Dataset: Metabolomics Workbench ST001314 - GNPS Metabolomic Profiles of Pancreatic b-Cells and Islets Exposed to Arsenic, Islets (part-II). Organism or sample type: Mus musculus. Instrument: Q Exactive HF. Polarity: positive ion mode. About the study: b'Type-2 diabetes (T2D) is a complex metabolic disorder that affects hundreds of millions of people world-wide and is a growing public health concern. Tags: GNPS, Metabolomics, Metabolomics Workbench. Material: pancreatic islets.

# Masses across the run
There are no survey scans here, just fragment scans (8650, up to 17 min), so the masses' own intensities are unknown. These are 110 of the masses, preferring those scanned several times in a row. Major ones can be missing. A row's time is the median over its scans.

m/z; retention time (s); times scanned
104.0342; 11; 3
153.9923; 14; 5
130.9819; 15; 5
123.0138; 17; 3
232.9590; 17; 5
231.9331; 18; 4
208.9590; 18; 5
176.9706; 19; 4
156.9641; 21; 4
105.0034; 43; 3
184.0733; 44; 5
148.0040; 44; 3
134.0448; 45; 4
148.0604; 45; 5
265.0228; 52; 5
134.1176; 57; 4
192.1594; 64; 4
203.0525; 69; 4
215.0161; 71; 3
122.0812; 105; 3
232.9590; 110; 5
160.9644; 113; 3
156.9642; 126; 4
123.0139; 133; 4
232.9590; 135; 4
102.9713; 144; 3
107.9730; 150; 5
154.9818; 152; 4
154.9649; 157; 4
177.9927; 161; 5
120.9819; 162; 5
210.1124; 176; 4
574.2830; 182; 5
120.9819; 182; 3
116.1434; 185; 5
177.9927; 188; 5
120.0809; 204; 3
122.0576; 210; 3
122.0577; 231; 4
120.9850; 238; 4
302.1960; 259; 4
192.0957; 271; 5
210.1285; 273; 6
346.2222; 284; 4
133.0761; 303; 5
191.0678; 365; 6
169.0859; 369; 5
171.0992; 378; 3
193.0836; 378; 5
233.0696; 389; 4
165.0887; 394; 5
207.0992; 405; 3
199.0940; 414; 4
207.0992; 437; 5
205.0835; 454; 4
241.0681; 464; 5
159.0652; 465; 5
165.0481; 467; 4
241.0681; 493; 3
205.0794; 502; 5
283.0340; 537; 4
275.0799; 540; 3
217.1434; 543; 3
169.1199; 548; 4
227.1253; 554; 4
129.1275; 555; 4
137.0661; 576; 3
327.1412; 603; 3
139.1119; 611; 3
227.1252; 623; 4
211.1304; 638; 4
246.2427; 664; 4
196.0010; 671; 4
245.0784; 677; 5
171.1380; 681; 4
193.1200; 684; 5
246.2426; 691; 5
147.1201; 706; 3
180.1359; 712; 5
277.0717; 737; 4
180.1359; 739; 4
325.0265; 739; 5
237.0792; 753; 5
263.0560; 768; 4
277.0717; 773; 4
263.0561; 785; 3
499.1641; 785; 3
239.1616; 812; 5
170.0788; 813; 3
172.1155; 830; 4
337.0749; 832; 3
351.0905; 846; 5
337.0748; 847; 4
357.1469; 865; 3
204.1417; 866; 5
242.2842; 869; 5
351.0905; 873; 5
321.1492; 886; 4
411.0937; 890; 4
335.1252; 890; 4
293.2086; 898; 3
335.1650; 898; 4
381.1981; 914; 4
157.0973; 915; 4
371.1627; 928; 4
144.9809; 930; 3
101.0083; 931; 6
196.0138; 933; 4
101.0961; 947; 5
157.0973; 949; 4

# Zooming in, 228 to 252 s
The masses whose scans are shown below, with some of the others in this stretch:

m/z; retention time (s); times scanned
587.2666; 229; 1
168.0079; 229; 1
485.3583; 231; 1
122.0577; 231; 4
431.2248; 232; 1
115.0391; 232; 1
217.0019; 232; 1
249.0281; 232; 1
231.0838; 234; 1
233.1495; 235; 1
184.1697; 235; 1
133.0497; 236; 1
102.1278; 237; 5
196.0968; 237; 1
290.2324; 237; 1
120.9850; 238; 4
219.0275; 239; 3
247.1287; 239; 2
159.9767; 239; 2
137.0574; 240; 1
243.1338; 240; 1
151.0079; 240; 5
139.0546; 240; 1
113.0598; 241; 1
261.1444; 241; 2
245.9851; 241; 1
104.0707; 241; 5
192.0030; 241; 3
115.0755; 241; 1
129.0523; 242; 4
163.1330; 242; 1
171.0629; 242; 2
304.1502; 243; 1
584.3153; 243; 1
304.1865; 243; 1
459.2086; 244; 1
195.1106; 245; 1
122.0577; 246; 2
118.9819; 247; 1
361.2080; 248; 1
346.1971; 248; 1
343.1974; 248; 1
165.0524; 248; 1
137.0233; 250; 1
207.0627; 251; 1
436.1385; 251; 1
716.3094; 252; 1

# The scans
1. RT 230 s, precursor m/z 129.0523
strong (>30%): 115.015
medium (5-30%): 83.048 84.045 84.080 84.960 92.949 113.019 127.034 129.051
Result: Likely magnesium adduct ion: MgC6H10Na+. Estimated probability 0.62.

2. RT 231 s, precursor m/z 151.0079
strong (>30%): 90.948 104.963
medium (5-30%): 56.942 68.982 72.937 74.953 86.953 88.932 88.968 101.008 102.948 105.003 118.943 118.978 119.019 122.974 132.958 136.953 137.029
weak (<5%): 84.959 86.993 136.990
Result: Likely inorganic or metal-containing ion. Estimated probability 0.80.

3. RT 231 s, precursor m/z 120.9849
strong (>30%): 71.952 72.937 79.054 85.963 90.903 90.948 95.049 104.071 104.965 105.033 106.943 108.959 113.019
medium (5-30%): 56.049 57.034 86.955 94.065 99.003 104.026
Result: No formula scored well. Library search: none.

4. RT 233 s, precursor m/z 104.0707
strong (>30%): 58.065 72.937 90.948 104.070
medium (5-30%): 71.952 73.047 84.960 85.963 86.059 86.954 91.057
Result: C4H10NO2+; most likely C4H9NO2 as [M+H]+. No structure assigned. Estimated probability 0.96.
Chance of each structure for C4H9NO2 [M+H]+: 2-aminobutyric acid, CCC(N)C(=O)O, p=0.50 | Dimethylglycine, CN(C)CC(=O)O, p=0.05 | not listed, p=0.45
Peaks: 58.065 C3H8N+ (loss of CH2O2) | 86.059 C4H8NO+ (loss of H2O) | 104.070 precursor

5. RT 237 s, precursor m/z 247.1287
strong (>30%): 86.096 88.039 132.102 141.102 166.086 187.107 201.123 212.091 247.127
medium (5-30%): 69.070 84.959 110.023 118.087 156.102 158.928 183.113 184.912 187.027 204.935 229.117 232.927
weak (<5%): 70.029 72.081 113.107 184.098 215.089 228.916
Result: Level 3: C10H18N2O5 | [M+H]+ | aspartylleucine or isomer | CC(C)CC(NC(=O)C(N)CC(=O)O)C(=O)O. Class: Organic acids and derivatives / Carboxylic acids and derivatives.
Peaks: 69.070 C5H9+ | 70.029 C3H4NO+ | 72.081 C4H10N+ | 86.096 C5H12N+ | 88.039 C3H6NO2+ | 110.023 C5H4NO2+ | 113.107 C6H13N2+ | 132.102 C6H14NO2+ | 141.102 C7H13N2O+ | 156.102 C8H14NO2+ (loss of C2H5NO3) | 166.086 C9H12NO2+ | 183.113 C9H15N2O2+ (loss of CH2O2 + H2O) | 187.107 C8H15N2O3+ (loss of C2H4O2) | 201.123 C9H17N2O3+ (loss of CH2O2) | 212.091 C10H14NO4+ (loss of H2O + NH3) | 229.117 C10H17N2O4+ (loss of H2O) | 247.127 precursor

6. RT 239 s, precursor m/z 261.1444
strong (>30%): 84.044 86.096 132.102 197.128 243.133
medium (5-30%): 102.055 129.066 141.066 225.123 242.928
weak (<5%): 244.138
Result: C11H21N2O5+; most likely C11H20N2O5 as [M+H]+. No structure assigned. Estimated probability 0.96. Class: Carboxylic acids and derivatives.
Chance of each structure for C11H20N2O5 [M+H]+: glutamylisoleucine, CCC(C)C(NC(=O)C(N)CCC(=O)O)C(=O)O, p=0.43 | Glu-Leu, CC(C)CC(NC(=O)C(N)CCC(=O)O)C(=O)O, p=0.03 | gamma-Glu-Ile, CCC(C)C(NC(=O)CCC(N)C(=O)O)C(=O)O, p=0.03 | not listed, p=0.51
Peaks: 84.044 C4H6NO+ | 86.096 C5H12N+ | 102.055 C4H8NO2+ | 129.066 C5H9N2O2+ | 132.102 C6H14NO2+ | 141.066 C6H9N2O2+ | 197.128 C10H17N2O2+ (loss of CH2O2 + H2O) | 225.123 C11H17N2O3+ (loss of 2 H2O) | 243.133 C11H19N2O4+ (loss of H2O)

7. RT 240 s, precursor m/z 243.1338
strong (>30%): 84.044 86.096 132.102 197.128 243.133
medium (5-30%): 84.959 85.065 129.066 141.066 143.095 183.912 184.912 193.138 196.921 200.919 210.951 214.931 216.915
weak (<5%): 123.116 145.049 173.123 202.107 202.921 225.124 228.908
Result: Elutes with scan 6, and the two masses fit one molecule, C11H20N2O5, as [M+H]+ there and [M+H-H2O]+ here. So this ion is probably C11H19N2O4+.
Chance of each structure: Pyroglutamylleucine, CC(C)CC(NC(=O)C1CCC(=O)N1)C(=O)O as [M+H]+, p=0.22 | CC(C)CC1NC(=O)C(CCC(=O)O)NC1=O as [M+H]+, p=0.11 | Glu-Leu, CC(C)CC(NC(=O)C(N)CCC(=O)O)C(=O)O as [M+H-H2O]+, p=0.06 | PyroglutamylIsoleucine, CCC(C)C(NC(=O)C1CCC(=O)N1)C(=O)O as [M+H]+, p=0.04 | not listed, p=0.57
Peaks: 84.044 C4H6NO+ | 85.065 C5H9O+ | 86.096 C5H12N+ | 123.116 C9H15+ | 129.066 C5H9N2O2+ | 132.102 C6H14NO2+ | 141.066 C6H9N2O2+ | 145.049 C6H9O4+ (loss of C5H10N2) | 197.128 C10H17N2O2+ (loss of CH2O2) | 202.107 C9H16NO4+ (loss of C2H3N) | 243.133 precursor

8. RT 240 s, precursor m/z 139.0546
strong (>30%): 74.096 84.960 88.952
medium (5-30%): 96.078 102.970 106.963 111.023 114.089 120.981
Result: Precursor loses C2H4 to 111.023. No formula scored well. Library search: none.

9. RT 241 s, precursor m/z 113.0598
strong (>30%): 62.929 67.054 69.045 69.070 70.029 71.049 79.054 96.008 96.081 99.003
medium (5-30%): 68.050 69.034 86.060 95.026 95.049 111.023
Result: C6H9O2+; most likely C6H8O2 as [M+H]+. No structure assigned.

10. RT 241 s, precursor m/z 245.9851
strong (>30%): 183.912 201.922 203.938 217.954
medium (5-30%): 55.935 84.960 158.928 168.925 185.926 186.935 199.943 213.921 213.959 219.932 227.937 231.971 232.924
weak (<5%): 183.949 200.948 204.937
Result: Likely inorganic or metal-containing ion. Estimated probability 0.80.

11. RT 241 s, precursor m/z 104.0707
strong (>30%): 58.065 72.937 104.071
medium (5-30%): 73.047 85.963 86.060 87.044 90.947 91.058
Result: C4H10NO2+; most likely C4H9NO2 as [M+H]+. No structure assigned. Estimated probability 0.95.
Chance of each structure for C4H9NO2 [M+H]+: 2-aminobutyric acid, CCC(N)C(=O)O, p=0.49 | Dimethylglycine, CN(C)CC(=O)O, p=0.05 | not listed, p=0.46
Peaks: 58.065 C3H8N+ (loss of CH2O2) | 86.060 C4H8NO+ (loss of H2O) | 87.044 C4H7O2+ (loss of NH3) | 104.071 precursor

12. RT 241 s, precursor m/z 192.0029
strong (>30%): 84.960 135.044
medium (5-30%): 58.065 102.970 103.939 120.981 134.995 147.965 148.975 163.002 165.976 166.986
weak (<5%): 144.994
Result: Likely inorganic or metal-containing ion. Estimated probability 0.80.

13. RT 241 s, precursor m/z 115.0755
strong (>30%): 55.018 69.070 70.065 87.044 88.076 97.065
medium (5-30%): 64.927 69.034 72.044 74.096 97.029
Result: Precursor loses H2O to 97.065, C2H4 to 87.044, CH2O2 to 69.070, C2H6O to 69.034. No formula scored well. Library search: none.

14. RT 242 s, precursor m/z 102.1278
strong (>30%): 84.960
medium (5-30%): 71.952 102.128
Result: The ion is C6H16N+. Some main peaks are unassigned, so the spectrum may be mixed.

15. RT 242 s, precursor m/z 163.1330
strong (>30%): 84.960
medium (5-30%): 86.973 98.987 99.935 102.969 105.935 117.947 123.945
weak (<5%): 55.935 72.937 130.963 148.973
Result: Likely inorganic or metal-containing ion. Estimated probability 0.80.

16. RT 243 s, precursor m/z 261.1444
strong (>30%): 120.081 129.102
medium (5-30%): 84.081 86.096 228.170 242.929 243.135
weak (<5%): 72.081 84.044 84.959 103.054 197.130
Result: C11H21N2O5+; most likely C11H20N2O5 as [M+H]+. No structure assigned. Estimated probability 0.78. Class: Carboxylic acids and derivatives.
Chance of each structure for C11H20N2O5 [M+H]+: glutamylisoleucine, CCC(C)C(NC(=O)C(N)CCC(=O)O)C(=O)O, p=0.14 | not listed, p=0.86
Peaks: 72.081 C4H10N+ | 84.044 C4H6NO+ | 84.081 C5H10N+ | 86.096 C5H12N+ | 103.054 C8H7+ | 120.081 C8H10N+ | 129.102 C6H13N2O+

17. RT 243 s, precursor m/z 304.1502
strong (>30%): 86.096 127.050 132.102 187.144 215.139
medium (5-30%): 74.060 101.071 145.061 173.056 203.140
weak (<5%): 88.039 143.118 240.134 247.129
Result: C12H22N3O6+; most likely C12H21N3O6 as [M+H]+. No structure assigned. Estimated probability 1.00.
Chance of each structure for C12H21N3O6 [M+H]+: Gly-Asp-Leu, CC(C)CC(NC(=O)C(CC(=O)O)NC(=O)CN)C(=O)O, p=0.07 | Gly-Asp-Ile, CCC(C)C(NC(=O)C(CC(=O)O)NC(=O)CN)C(=O)O, p=0.05 | not listed, p=0.88
Peaks: 74.060 C3H8NO+ | 86.096 C5H12N+ | 88.039 C3H6NO2+ | 101.071 C4H9N2O+ | 127.050 C5H7N2O2+ | 132.102 C6H14NO2+ | 143.118 C7H15N2O+ | 145.061 C5H9N2O3+ | 173.056 C6H9N2O4+ | 187.144 C9H19N2O2+ | 203.140 C9H19N2O3+ | 215.139 C10H19N2O3+ (loss of C2H3NO3) | 240.134 C11H18N3O3+ (loss of CH2O2 + H2O) | 247.129 C10H19N2O5+ (loss of C2H3NO)

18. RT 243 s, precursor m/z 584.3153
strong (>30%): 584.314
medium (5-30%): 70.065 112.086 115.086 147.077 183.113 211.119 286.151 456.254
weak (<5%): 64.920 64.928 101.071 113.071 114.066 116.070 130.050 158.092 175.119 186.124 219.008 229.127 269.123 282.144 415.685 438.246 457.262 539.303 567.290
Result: C24H42N9O8+; most likely C24H41N9O8 as [M+H]+. No structure assigned. Estimated probability 0.98. Class: Polypeptides.
Chance of each structure for C24H41N9O8 [M+H]+: CC(NC(=O)C(NC(=O)C1CCC(=O)N1)C(C)C)C(=O)NC(CCCNC(=N)N)C(=O)NC(CCC(N)=O)C(=O)O (in silico), p=0.15 | not listed, p=0.85
Peaks: 70.065 C4H8N+ | 101.071 C4H9N2O+ | 112.086 C5H10N3+ | 113.071 C5H9N2O+ | 114.066 C4H8N3O+ | 115.086 C5H11N2O+ | 116.070 C5H10NO2+ | 130.050 C5H8NO3+ | 147.077 C5H11N2O3+ | 158.092 C6H12N3O2+ | 175.119 C6H15N4O2+ | 183.113 C9H15N2O2+ | 186.124 C8H16N3O2+ | 211.119 C9H15N4O2+ | 282.144 C13H20N3O4+ | 286.151 C11H20N5O4+ | 438.246 C19H32N7O5+ | 567.290 C24H39N8O8+ (loss of NH3) | 584.314 precursor

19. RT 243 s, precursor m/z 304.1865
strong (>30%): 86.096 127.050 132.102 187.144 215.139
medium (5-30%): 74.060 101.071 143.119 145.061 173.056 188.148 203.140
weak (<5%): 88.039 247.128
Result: C13H26N3O5+; most likely C13H25N3O5 as [M+H]+. No structure assigned. Estimated probability 1.00. Class: Polypeptides.
Peaks: 74.060 C3H8NO+ | 86.096 C5H12N+ | 88.039 C3H6NO2+ | 101.071 C4H9N2O+ | 127.050 C5H7N2O2+ | 132.102 C6H14NO2+ | 143.119 C7H15N2O+ | 145.061 C5H9N2O3+ | 173.056 C6H9N2O4+ | 187.144 C9H19N2O2+ | 203.140 C9H19N2O3+ | 215.139 C10H19N2O3+ (loss of C3H7NO2) | 247.128 C10H19N2O5+ (loss of C3H7N)

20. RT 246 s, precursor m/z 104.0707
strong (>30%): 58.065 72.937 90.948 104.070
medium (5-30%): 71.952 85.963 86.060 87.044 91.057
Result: C4H10NO2+; most likely C4H9NO2 as [M+H]+. No structure assigned. Estimated probability 0.96.
Chance of each structure for C4H9NO2 [M+H]+: 2-aminobutyric acid, CCC(N)C(=O)O, p=0.50 | Dimethylglycine, CN(C)CC(=O)O, p=0.05 | not listed, p=0.45
Peaks: 58.065 C3H8N+ (loss of CH2O2) | 86.060 C4H8NO+ (loss of H2O) | 87.044 C4H7O2+ (loss of NH3) | 104.070 precursor

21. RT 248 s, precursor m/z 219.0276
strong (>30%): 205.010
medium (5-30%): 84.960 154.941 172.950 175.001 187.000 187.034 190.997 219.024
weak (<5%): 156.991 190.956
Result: Precursor loses C2H4 to 190.997, CH4O to 187.000. No formula scored well. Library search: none.

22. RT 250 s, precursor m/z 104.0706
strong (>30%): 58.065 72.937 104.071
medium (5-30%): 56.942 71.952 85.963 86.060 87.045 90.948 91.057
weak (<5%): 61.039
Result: C4H10NO2+; most likely C4H9NO2 as [M+H]+. No structure assigned. Estimated probability 0.95.
Chance of each structure for C4H9NO2 [M+H]+: 2-aminobutyric acid, CCC(N)C(=O)O, p=0.50 | Dimethylglycine, CN(C)CC(=O)O, p=0.05 | not listed, p=0.45
Peaks: 58.065 C3H8N+ (loss of CH2O2) | 86.060 C4H8NO+ (loss of H2O) | 104.071 precursor

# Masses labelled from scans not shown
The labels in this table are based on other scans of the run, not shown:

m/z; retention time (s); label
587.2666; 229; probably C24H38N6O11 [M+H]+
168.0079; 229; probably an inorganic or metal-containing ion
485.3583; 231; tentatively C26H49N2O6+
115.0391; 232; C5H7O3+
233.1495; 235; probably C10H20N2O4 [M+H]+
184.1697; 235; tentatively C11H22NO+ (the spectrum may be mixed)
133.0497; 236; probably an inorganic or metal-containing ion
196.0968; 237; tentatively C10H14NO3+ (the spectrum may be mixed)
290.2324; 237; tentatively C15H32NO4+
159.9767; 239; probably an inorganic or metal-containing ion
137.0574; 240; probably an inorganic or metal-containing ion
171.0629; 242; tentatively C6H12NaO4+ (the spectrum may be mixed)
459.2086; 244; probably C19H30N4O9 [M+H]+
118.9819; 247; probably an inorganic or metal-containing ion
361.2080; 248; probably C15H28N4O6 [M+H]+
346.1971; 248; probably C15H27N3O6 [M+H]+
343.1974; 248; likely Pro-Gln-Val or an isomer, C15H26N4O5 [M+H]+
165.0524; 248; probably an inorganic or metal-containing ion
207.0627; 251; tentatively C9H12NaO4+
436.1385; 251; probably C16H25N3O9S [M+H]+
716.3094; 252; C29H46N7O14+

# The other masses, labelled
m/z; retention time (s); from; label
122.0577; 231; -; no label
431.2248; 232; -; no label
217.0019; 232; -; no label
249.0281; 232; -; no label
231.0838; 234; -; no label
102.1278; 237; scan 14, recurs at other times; probably C6H16N+ (the spectrum may be mixed) (perhaps background, or a peak's tail)
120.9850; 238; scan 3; no label
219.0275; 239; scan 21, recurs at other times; no label (perhaps background, or a peak's tail)
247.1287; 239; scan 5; tentatively aspartylleucine or an isomer, C10H18N2O5 [M+H]+
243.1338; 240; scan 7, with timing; probably [M+H-H2O]+ of the molecule that gives 261.1444 (C11H20N2O5)
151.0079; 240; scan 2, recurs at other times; probably an inorganic or metal-containing ion (perhaps background, or a peak's tail)
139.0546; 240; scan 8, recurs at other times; no label (perhaps background, or a peak's tail)
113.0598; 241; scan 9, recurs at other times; probably C6H8O2 [M+H]+ (perhaps background, or a peak's tail)
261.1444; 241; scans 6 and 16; probably C11H20N2O5 [M+H]+
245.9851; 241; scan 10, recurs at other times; probably an inorganic or metal-containing ion (perhaps background, or a peak's tail)
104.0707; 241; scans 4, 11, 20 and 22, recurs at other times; probably C4H9NO2 [M+H]+ (perhaps background, or a peak's tail)
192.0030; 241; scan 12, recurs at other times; probably an inorganic or metal-containing ion (perhaps background, or a peak's tail)
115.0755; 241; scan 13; no label
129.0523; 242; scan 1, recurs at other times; probably a magnesium adduct ion (perhaps background, or a peak's tail)
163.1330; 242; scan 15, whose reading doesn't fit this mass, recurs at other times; no label (perhaps background, or a peak's tail)
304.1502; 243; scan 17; probably C12H21N3O6 [M+H]+
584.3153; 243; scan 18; probably C24H41N9O8 [M+H]+
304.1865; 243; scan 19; probably C13H25N3O5 [M+H]+
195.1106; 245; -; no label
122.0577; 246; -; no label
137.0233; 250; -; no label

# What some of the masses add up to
- At 241 s, 2 masses probably come from one molecule, C11H20N2O5: 261.1444 [M+H]+ and 243.1338 [M+H-H2O]+.